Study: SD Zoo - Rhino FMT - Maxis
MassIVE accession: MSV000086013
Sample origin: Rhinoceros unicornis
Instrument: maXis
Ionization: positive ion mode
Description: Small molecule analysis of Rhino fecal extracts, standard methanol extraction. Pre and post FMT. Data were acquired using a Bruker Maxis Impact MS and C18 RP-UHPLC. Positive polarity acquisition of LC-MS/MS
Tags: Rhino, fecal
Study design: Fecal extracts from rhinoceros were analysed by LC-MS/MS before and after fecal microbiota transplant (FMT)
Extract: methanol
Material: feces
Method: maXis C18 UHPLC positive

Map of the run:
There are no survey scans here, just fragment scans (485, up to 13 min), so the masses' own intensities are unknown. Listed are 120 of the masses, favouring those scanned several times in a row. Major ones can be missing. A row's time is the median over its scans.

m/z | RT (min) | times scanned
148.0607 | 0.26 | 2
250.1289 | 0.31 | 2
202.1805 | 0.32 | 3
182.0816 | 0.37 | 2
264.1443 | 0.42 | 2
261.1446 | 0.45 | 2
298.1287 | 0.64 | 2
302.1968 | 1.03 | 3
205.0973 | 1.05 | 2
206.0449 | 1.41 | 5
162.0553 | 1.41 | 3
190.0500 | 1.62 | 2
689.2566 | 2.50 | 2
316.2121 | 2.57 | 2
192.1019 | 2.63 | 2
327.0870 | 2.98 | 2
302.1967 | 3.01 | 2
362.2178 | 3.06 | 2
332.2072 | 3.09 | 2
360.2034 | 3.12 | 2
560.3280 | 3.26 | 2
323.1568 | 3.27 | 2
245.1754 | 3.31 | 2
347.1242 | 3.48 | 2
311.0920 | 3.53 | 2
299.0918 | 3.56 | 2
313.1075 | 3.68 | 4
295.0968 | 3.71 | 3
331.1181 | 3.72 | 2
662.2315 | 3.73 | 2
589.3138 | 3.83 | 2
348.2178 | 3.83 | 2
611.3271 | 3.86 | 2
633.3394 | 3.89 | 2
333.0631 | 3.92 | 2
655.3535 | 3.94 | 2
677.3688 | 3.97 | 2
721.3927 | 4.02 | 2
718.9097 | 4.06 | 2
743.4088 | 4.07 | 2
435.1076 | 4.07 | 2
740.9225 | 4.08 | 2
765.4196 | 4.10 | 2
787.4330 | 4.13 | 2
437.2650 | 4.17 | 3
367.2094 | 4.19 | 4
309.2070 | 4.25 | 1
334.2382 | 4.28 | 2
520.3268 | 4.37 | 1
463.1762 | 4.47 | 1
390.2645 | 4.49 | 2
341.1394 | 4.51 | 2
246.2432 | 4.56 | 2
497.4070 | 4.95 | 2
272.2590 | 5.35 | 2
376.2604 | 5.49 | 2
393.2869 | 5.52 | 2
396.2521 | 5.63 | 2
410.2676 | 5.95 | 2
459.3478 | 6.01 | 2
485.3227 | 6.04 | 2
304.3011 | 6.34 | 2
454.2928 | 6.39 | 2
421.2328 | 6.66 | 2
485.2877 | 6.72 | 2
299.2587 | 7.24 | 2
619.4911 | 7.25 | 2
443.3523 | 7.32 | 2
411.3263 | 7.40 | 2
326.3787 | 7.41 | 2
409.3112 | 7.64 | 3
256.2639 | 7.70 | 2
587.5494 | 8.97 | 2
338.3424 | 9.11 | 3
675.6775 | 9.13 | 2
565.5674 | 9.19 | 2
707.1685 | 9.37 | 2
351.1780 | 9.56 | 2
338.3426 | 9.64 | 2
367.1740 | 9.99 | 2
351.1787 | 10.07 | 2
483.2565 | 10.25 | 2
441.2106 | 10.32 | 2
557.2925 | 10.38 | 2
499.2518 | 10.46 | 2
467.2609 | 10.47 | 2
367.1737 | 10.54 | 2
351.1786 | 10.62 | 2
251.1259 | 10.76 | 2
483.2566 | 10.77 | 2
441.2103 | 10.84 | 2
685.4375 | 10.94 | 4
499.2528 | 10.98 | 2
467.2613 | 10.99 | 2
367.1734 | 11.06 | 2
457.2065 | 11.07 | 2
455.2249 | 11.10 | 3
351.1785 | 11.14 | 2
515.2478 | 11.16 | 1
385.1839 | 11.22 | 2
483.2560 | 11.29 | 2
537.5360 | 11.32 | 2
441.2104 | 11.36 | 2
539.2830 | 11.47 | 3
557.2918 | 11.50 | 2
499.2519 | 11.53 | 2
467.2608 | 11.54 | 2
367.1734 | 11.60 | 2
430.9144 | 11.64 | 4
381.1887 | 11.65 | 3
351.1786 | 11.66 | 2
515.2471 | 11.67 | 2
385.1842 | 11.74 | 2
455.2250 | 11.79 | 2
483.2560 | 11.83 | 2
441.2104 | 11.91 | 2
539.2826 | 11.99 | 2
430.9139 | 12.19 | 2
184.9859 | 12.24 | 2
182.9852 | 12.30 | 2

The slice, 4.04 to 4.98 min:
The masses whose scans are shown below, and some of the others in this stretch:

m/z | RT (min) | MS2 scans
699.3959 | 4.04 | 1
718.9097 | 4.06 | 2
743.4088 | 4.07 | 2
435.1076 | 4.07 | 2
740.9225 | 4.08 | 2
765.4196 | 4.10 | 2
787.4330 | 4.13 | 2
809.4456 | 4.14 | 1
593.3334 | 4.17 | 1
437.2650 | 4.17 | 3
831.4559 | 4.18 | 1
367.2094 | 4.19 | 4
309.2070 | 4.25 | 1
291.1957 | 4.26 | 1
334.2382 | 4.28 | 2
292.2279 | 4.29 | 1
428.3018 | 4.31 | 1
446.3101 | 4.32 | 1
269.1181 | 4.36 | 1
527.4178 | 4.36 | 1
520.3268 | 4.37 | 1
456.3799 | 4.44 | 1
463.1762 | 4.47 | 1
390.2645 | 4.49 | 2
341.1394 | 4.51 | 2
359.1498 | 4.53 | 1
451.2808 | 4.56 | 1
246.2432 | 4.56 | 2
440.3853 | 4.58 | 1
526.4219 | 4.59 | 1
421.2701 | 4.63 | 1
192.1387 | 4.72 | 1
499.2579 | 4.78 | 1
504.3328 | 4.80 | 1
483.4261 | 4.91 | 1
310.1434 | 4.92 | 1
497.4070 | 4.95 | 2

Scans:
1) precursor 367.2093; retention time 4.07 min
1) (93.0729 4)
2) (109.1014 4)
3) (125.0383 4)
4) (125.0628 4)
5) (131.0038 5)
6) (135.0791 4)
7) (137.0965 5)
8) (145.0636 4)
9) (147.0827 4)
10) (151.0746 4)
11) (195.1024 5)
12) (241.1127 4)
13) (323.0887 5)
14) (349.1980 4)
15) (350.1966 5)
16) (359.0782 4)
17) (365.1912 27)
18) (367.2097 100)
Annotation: Ion formula probably C18H32NaO6+.

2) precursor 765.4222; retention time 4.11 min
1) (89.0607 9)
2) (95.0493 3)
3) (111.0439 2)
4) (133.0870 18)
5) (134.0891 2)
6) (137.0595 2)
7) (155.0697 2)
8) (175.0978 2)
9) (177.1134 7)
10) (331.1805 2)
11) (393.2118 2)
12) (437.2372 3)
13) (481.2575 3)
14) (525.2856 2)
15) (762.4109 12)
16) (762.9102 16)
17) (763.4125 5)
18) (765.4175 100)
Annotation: Low-mass fragments fit 133.0870 C6H13O3+, 89.0607 C4H9O2+.

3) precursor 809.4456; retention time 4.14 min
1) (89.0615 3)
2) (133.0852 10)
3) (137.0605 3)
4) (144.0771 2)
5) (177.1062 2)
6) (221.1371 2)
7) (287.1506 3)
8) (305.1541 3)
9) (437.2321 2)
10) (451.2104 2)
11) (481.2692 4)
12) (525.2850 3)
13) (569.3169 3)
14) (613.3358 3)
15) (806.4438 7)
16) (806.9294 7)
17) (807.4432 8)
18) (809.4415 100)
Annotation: Not annotated.

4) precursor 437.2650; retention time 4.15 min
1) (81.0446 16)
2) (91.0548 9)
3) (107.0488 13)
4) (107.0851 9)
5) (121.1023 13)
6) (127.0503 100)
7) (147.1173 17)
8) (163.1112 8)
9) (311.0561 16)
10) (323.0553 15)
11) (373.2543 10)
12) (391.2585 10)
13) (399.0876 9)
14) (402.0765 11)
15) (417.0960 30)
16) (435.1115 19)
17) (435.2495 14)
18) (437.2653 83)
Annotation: Ion formula probably C23H37N2O6+.
Peak assignments: 81.0446 C4H5N2+; 91.0548 C7H7+; 107.0488 C7H7O+; 107.0851 C8H11+; 121.1023 C9H13+; 127.0503 C5H7N2O2+; 147.1173 C11H15+; 163.1112 C11H15O+; 391.2585 C22H35N2O4+ (loss of CH2O2); 437.2653 C23H37N2O6+ (precursor)

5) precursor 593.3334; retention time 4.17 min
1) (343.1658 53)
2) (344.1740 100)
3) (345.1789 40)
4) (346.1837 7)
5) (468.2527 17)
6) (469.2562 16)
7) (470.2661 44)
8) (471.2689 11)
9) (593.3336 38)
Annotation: Likely formula C33H44N4O6 ([M+H]+, ion C33H45N4O6+).
Peak assignments: 343.1658 C19H23N2O4+; 344.1740 C19H24N2O4+•; 469.2562 C26H35N3O5+•; 470.2661 C26H36N3O5+; 593.3336 C33H45N4O6+ (precursor)
Possible structures for C33H44N4O6 [M+H]+ (probability): Urobilinogen, CCC1=C(C)C(Cc2[nH]c(Cc3[nH]c(CC4NC(=O)C(C)=C4CC)c(C)c3CCC(=O)O)c(CCC(=O)O)c2C)NC1=O: 0.49; CCC1=C(C)C(Cc2[nH]c(Cc3[nH]c(CC4NC(=O)C(CC)=C4C)c(C)c3CCC(=O)O)c(CCC(=O)O)c2C)NC1=O: 0.03; CCC=C(C)C(Cc1[nH]c(C=C2N=C(CC3NC(=O)C(C)=C3CC)C(C)=C2CCC(=O)O)c(CCC(=O)O)c1C)NC=O: 0.03; not listed: 0.45

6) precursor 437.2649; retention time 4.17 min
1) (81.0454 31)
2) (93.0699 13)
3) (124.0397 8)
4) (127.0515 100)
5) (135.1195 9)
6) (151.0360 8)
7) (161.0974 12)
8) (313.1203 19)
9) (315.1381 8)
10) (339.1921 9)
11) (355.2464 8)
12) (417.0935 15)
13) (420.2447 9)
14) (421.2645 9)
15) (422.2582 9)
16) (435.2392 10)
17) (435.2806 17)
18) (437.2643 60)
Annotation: Ion formula probably C23H37N2O6+.
Peak assignments: 81.0454 C4H5N2+; 93.0699 C7H9+; 124.0397 C6H6NO2+; 127.0515 C5H7N2O2+; 151.0360 C3H7N2O5+; 161.0974 C11H13O+; 339.1921 C17H27N2O5+ (loss of C6H10O); 437.2643 C23H37N2O6+ (precursor)

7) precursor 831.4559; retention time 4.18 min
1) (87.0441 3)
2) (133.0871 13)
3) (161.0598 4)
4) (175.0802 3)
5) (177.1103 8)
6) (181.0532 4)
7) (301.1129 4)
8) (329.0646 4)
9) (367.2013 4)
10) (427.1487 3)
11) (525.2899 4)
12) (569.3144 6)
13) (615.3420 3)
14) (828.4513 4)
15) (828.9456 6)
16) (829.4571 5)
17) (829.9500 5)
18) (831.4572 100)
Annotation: Low-mass fragments fit 133.0871 C6H13O3+, 87.0441 C4H7O2+.

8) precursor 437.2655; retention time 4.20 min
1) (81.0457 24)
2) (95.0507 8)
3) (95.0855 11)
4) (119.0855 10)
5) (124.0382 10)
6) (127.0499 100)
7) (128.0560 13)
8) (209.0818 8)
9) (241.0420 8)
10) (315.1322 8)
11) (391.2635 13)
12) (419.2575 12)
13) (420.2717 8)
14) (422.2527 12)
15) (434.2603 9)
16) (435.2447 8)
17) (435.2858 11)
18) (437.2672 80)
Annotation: The ion is C23H37N2O6+.
Peak assignments: 81.0457 C4H5N2+; 95.0855 C7H11+; 119.0855 C9H11+; 127.0499 C5H7N2O2+; 209.0818 C11H13O4+; 419.2575 C23H35N2O5+ (loss of H2O); 437.2672 C23H37N2O6+ (precursor)

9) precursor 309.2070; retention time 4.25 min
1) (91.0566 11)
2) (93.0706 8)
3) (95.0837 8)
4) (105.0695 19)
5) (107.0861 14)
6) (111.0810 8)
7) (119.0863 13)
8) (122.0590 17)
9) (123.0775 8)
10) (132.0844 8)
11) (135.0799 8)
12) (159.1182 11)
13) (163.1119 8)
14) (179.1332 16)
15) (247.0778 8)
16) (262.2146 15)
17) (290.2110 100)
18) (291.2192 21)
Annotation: Ion formula probably C18H29O4+.

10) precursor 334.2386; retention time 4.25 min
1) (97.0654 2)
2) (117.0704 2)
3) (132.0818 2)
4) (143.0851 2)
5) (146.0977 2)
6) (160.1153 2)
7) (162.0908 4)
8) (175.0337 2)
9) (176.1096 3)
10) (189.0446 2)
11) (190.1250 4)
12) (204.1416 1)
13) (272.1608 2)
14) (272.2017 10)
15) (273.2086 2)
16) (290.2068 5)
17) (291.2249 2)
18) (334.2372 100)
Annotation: Likely formula C20H31NO3 ([M+H]+, ion C20H32NO3+).
Peak assignments: 97.0654 C6H9O+; 117.0704 C9H9+; 132.0818 C9H10N+; 143.0851 C11H11+; 146.0977 C10H12N+; 162.0908 C10H12NO+; 272.2017 C18H26NO+ (loss of C2H6O2); 273.2086 C18H27NO+•; 334.2372 C20H32NO3+ (precursor)

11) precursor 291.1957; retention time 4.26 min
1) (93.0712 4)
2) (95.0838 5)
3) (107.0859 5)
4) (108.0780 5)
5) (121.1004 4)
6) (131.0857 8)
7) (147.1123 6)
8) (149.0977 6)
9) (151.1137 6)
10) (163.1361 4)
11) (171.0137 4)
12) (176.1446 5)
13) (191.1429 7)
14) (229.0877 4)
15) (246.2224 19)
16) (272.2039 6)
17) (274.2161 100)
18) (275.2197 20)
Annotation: Ion formula probably C18H27O3+. Some main peaks are unassigned, so the spectrum may be mixed.

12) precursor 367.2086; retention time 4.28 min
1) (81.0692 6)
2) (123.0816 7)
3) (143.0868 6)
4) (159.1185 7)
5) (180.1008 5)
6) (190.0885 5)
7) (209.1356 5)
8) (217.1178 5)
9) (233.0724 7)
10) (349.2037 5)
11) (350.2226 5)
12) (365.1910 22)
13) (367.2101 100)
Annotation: Ion formula probably C18H32NaO6+. This scan alone may not settle the call.

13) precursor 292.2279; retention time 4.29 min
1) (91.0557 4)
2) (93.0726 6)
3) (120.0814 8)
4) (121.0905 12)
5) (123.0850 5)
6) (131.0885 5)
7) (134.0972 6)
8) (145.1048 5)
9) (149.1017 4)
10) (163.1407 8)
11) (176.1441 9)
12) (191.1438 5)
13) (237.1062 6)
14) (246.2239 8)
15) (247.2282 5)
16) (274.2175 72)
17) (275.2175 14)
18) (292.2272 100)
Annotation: Likely formula C18H29NO2 ([M+H]+, ion C18H30NO2+). This scan alone may not settle the call.
Peak assignments: 120.0814 C8H10N+; 134.0972 C9H12N+; 176.1441 C12H18N+; 191.1438 C13H19O+; 246.2239 C17H28N+ (loss of CH2O2); 274.2175 C18H28NO+ (loss of H2O); 292.2272 C18H30NO2+ (precursor)

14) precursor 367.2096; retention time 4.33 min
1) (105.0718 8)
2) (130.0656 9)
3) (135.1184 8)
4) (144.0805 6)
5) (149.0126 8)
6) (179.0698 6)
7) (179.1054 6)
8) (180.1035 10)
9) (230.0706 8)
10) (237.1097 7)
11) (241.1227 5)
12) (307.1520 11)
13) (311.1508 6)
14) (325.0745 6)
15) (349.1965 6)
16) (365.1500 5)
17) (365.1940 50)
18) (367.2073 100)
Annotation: Low-mass fragments fit 135.1184 C10H15+, 130.0656 C9H8N+.

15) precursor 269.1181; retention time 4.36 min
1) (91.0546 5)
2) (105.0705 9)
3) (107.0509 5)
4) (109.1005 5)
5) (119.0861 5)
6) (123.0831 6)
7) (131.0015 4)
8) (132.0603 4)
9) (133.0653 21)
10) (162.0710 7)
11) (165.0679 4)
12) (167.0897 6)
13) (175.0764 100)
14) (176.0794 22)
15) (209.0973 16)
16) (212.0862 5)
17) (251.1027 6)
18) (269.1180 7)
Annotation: The ion is C17H17O3+.
Peak assignments: 91.0546 C7H7+; 105.0705 C8H9+; 119.0861 C9H11+; 133.0653 C9H9O+; 175.0764 C11H11O2+ (loss of C6H6O); 209.0973 C15H13O+ (loss of C2H4O2); 269.1180 C17H17O3+ (precursor)

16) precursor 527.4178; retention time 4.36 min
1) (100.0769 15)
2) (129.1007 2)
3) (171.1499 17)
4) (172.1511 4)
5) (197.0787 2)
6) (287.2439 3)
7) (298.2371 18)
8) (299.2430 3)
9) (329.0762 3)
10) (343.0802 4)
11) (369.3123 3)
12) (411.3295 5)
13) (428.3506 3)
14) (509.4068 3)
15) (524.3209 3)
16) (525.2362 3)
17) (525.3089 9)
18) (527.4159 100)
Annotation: Likely formula C28H54N4O5 ([M+H]+, ion C28H55N4O5+). This scan alone may not settle the call.
Peak assignments: 100.0769 C5H10NO+; 171.1499 C9H19N2O+; 287.2439 C14H31N4O2+; 369.3123 C21H41N2O3+; 428.3506 C23H46N3O4+ (loss of C5H9NO); 509.4068 C28H53N4O4+ (loss of H2O); 527.4159 C28H55N4O5+ (precursor)

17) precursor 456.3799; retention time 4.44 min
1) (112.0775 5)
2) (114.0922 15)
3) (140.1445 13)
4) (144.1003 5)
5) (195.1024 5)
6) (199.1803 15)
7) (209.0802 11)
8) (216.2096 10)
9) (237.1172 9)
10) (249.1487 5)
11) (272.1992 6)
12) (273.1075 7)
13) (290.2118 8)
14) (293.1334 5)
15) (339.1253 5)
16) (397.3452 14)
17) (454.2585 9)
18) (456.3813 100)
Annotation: Formula candidates: C25H50N3O4+, score 0.15. Low-mass fragments fit 140.1445 C9H18N+, 114.0922 C6H12NO+.

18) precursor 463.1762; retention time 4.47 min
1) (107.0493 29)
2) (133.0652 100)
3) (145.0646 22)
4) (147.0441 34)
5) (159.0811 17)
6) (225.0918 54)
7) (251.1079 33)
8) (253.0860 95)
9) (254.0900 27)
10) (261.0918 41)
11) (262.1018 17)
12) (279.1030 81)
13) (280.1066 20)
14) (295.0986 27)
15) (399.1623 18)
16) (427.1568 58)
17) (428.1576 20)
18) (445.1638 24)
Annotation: The ion is C27H27O7+.
Peak assignments: 107.0493 C7H7O+; 133.0652 C9H9O+; 145.0646 C10H9O+; 147.0441 C9H7O2+; 159.0811 C11H11O+; 225.0918 C15H13O2+; 251.1079 C17H15O2+; 253.0860 C16H13O3+; 261.0918 C18H13O2+; 279.1030 C18H15O3+; 295.0986 C18H15O4+; 399.1623 C26H23O4+ (loss of CH2O2 + H2O); 427.1568 C27H23O5+ (loss of 2 H2O); 445.1638 C27H25O6+ (loss of H2O)

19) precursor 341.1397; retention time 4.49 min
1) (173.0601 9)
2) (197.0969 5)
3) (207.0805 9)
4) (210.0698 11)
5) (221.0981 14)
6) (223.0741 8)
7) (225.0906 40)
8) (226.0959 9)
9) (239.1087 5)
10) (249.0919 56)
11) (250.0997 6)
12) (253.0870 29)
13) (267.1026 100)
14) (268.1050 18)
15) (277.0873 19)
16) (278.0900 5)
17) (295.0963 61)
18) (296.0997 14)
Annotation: Likely formula C20H20O5 ([M+H]+, ion C20H21O5+).
Peak assignments: 173.0601 C11H9O2+; 197.0969 C14H13O+; 207.0805 C15H11O+; 221.0981 C16H13O+; 225.0906 C15H13O2+; 239.1087 C16H15O2+; 249.0919 C17H13O2+ (loss of C3H8O3); 253.0870 C16H13O3+ (loss of C4H8O2); 267.1026 C17H15O3+ (loss of C3H6O2); 277.0873 C18H13O3+; 295.0963 C18H15O4+ (loss of C2H6O)

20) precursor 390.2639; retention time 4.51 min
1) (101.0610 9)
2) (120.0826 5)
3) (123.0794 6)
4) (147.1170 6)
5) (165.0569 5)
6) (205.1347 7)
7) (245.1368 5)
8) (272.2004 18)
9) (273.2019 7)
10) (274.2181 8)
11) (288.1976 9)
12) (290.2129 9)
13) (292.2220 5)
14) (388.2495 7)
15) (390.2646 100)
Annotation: Likely formula C23H35NO4 ([M+H]+, ion C23H36NO4+).
Peak assignments: 101.0610 C5H9O2+; 147.1170 C11H15+; 165.0569 C12H7N+•; 272.2004 C18H26NO+; 274.2181 C18H28NO+; 288.1976 C18H26NO2+; 290.2129 C18H28NO2+; 390.2646 C23H36NO4+ (precursor)

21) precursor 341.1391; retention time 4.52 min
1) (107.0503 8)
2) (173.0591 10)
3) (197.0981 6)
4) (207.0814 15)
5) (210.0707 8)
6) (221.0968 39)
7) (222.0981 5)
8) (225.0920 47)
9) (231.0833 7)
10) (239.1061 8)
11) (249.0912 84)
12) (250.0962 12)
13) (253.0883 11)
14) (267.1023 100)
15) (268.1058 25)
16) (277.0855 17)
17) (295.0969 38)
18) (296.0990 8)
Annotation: Likely formula C20H20O5 ([M+H]+, ion C20H21O5+).
Peak assignments: 107.0503 C7H7O+; 173.0591 C11H9O2+; 207.0814 C15H11O+; 221.0968 C16H13O+; 225.0920 C15H13O2+; 239.1061 C16H15O2+; 249.0912 C17H13O2+ (loss of C3H8O3); 253.0883 C16H13O3+ (loss of C4H8O2); 267.1023 C17H15O3+ (loss of C3H6O2); 277.0855 C18H13O3+; 295.0969 C18H15O4+ (loss of C2H6O)

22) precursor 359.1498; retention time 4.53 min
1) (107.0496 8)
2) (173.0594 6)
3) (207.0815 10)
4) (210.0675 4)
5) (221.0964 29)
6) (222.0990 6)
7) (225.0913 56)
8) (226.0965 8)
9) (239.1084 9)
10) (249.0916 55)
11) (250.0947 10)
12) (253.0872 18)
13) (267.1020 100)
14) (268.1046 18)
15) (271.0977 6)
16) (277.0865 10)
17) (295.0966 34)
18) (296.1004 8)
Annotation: Likely formula C20H22O6 ([M+H]+, ion C20H23O6+).
Peak assignments: 107.0496 C7H7O+; 173.0594 C11H9O2+; 207.0815 C15H11O+; 221.0964 C16H13O+; 225.0913 C15H13O2+; 239.1084 C16H15O2+; 249.0916 C17H13O2+; 253.0872 C16H13O3+; 267.1020 C17H15O3+ (loss of C3H8O3); 271.0977 C16H15O4+ (loss of C4H8O2); 277.0865 C18H13O3+; 295.0966 C18H15O4+

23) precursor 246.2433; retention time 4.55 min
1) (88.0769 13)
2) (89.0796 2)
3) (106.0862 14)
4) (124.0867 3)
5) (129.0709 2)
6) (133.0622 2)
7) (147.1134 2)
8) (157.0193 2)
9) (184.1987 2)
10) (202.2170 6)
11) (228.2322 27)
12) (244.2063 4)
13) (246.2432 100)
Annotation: The ion is C14H32NO2+. Class: Fatty Acyls.
Peak assignments: 202.2170 C12H28NO+ (loss of C2H4O); 228.2322 C14H30NO+ (loss of H2O); 246.2432 C14H32NO2+ (precursor)

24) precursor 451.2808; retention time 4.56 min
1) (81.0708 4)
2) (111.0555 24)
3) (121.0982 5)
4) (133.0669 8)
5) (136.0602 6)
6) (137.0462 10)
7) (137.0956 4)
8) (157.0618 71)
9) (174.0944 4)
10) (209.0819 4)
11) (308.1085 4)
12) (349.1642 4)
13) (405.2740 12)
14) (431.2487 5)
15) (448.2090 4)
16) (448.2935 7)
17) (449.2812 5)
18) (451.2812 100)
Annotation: Ion formula probably C24H39N2O6+.
Peak assignments: 81.0708 C6H9+; 111.0555 C5H7N2O+; 121.0982 C4H13N2O2+; 136.0602 C4H10NO4+; 137.0956 C9H13O+; 157.0618 C6H9N2O3+; 209.0819 C11H13O4+; 349.1642 C19H25O6+; 405.2740 C23H37N2O4+ (loss of CH2O2); 451.2812 C24H39N2O6+ (precursor)

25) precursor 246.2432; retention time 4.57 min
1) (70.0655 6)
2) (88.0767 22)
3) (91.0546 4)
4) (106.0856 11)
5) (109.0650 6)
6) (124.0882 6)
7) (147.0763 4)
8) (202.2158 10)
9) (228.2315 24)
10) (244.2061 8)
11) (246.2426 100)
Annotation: The ion is C14H32NO2+. Class: Fatty Acyls.
Peak assignments: 202.2158 C12H28NO+ (loss of C2H4O); 228.2315 C14H30NO+ (loss of H2O); 246.2426 C14H32NO2+ (precursor)

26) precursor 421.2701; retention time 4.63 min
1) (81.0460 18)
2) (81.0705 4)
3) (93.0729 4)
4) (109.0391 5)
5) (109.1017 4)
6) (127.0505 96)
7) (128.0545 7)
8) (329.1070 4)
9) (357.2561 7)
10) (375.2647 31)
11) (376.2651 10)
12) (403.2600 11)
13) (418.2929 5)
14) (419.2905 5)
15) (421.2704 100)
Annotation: The ion is C23H37N2O5+.
Peak assignments: 81.0460 C4H5N2+; 81.0705 C6H9+; 109.0391 C5H5N2O+; 109.1017 C8H13+; 127.0505 C5H7N2O2+; 357.2561 C22H33N2O2+ (loss of CH2O2 + H2O); 375.2647 C22H35N2O3+ (loss of CH2O2); 403.2600 C23H35N2O4+ (loss of H2O); 421.2704 C23H37N2O5+ (precursor)

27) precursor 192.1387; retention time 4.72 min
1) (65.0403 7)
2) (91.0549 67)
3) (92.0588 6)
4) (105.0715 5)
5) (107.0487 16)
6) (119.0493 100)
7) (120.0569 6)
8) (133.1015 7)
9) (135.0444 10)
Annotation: The ion is C12H18NO+. Class: Benzene and substituted derivatives.
Peak assignments: 91.0549 C7H7+; 107.0487 C7H7O+ (loss of C5H11N); 119.0493 C8H7O+ (loss of C4H11N); 133.1015 C10H13+ (loss of C2H5NO)

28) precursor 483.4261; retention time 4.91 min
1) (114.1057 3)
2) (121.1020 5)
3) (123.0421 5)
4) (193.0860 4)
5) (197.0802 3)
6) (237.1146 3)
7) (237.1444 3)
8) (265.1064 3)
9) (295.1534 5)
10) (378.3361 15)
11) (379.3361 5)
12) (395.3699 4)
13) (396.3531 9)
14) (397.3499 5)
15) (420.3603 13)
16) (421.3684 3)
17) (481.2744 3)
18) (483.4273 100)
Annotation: Likely formula C27H54N4O3 ([M+H]+, ion C27H55N4O3+). This scan alone may not settle the call.
Peak assignments: 121.1020 C9H13+; 193.0860 C11H13O3+; 396.3531 C27H44N2+•; 420.3603 C25H46N3O2+; 483.4273 C27H55N4O3+ (precursor)
Possible structures for C27H54N4O3 [M+H]+ (probability): CN(C)C(=N)NCCCCNC(=O)CCCCCCCCCCCCCCCCCCC(=O)O (in silico): 0.06; N=C(N)NCCCCNC(=O)CCCCCCCCCCCCCCCCCCCCC(=O)O (in silico): 0.04; not listed: 0.90

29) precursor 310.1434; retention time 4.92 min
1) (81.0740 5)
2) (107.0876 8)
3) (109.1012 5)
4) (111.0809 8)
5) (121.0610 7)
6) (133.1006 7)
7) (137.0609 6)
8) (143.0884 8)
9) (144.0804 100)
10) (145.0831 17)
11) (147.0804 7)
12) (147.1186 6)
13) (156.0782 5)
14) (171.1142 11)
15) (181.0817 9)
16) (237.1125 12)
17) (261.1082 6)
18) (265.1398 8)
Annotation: Likely formula C19H19NO3 ([M+H]+, ion C19H20NO3+). This scan alone may not settle the call.
Peak assignments: 109.1012 C8H13+; 111.0809 C7H11O+; 133.1006 C10H13+; 137.0609 C8H9O2+; 144.0804 C10H10N+; 147.0804 C10H11O+

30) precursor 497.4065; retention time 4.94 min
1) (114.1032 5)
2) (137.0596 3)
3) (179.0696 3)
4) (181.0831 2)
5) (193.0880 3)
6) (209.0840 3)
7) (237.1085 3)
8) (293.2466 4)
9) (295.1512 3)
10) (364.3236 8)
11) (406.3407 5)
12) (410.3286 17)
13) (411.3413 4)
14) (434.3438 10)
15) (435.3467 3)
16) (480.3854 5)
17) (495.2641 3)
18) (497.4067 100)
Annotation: No annotation.

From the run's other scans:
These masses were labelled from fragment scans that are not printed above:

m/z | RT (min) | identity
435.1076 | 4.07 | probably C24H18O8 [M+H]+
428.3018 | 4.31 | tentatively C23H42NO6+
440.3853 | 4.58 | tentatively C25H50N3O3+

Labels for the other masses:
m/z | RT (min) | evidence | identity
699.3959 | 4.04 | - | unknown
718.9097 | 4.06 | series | probably a PEG-type polymer or detergent, in a series with steps of C2H4O
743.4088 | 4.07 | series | probably a PEG-type polymer or detergent, in a series with steps of C2H4O
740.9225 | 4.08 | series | probably a PEG-type polymer or detergent, in a series with steps of C2H4O
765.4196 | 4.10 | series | probably a PEG-type polymer or detergent, in a series with steps of C2H4O
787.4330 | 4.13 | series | probably a PEG-type polymer or detergent, in a series with steps of C2H4O
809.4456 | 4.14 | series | probably a PEG-type polymer or detergent, in a series with steps of C2H4O
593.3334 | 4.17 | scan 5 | probably C33H44N4O6 [M+H]+
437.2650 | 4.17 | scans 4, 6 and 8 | tentatively C23H37N2O6+
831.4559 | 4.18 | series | probably a PEG-type polymer or detergent, in a series with steps of C2H4O
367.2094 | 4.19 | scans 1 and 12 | tentatively C18H32NaO6+
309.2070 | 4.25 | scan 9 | tentatively C18H29O4+
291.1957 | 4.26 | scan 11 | tentatively C18H27O3+ (the spectrum may be mixed)
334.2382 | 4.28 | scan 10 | probably C20H31NO3 [M+H]+
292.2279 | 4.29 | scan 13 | probably C18H29NO2 [M+H]+
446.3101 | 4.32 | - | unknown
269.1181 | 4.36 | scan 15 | C17H17O3+
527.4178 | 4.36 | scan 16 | probably C28H54N4O5 [M+H]+
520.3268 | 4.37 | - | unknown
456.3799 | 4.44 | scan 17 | unknown
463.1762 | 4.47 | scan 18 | C27H27O7+
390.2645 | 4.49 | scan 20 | probably C23H35NO4 [M+H]+
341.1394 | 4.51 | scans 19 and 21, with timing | probably [M+H-H2O]+ of the molecule that gives 359.1498 (C20H22O6)
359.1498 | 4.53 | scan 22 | probably C20H22O6 [M+H]+
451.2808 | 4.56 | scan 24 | tentatively C24H39N2O6+
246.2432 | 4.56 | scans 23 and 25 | C14H32NO2+
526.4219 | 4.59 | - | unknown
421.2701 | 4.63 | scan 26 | C23H37N2O5+
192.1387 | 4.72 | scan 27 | C12H18NO+
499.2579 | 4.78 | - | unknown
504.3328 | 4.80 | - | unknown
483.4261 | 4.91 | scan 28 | probably C27H54N4O3 [M+H]+
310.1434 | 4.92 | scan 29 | probably C19H19NO3 [M+H]+
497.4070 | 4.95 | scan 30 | unknown

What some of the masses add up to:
- At 4.53 min, 2 masses probably come from one molecule, C20H22O6: 359.1498 [M+H]+ and 341.1394 [M+H-H2O]+.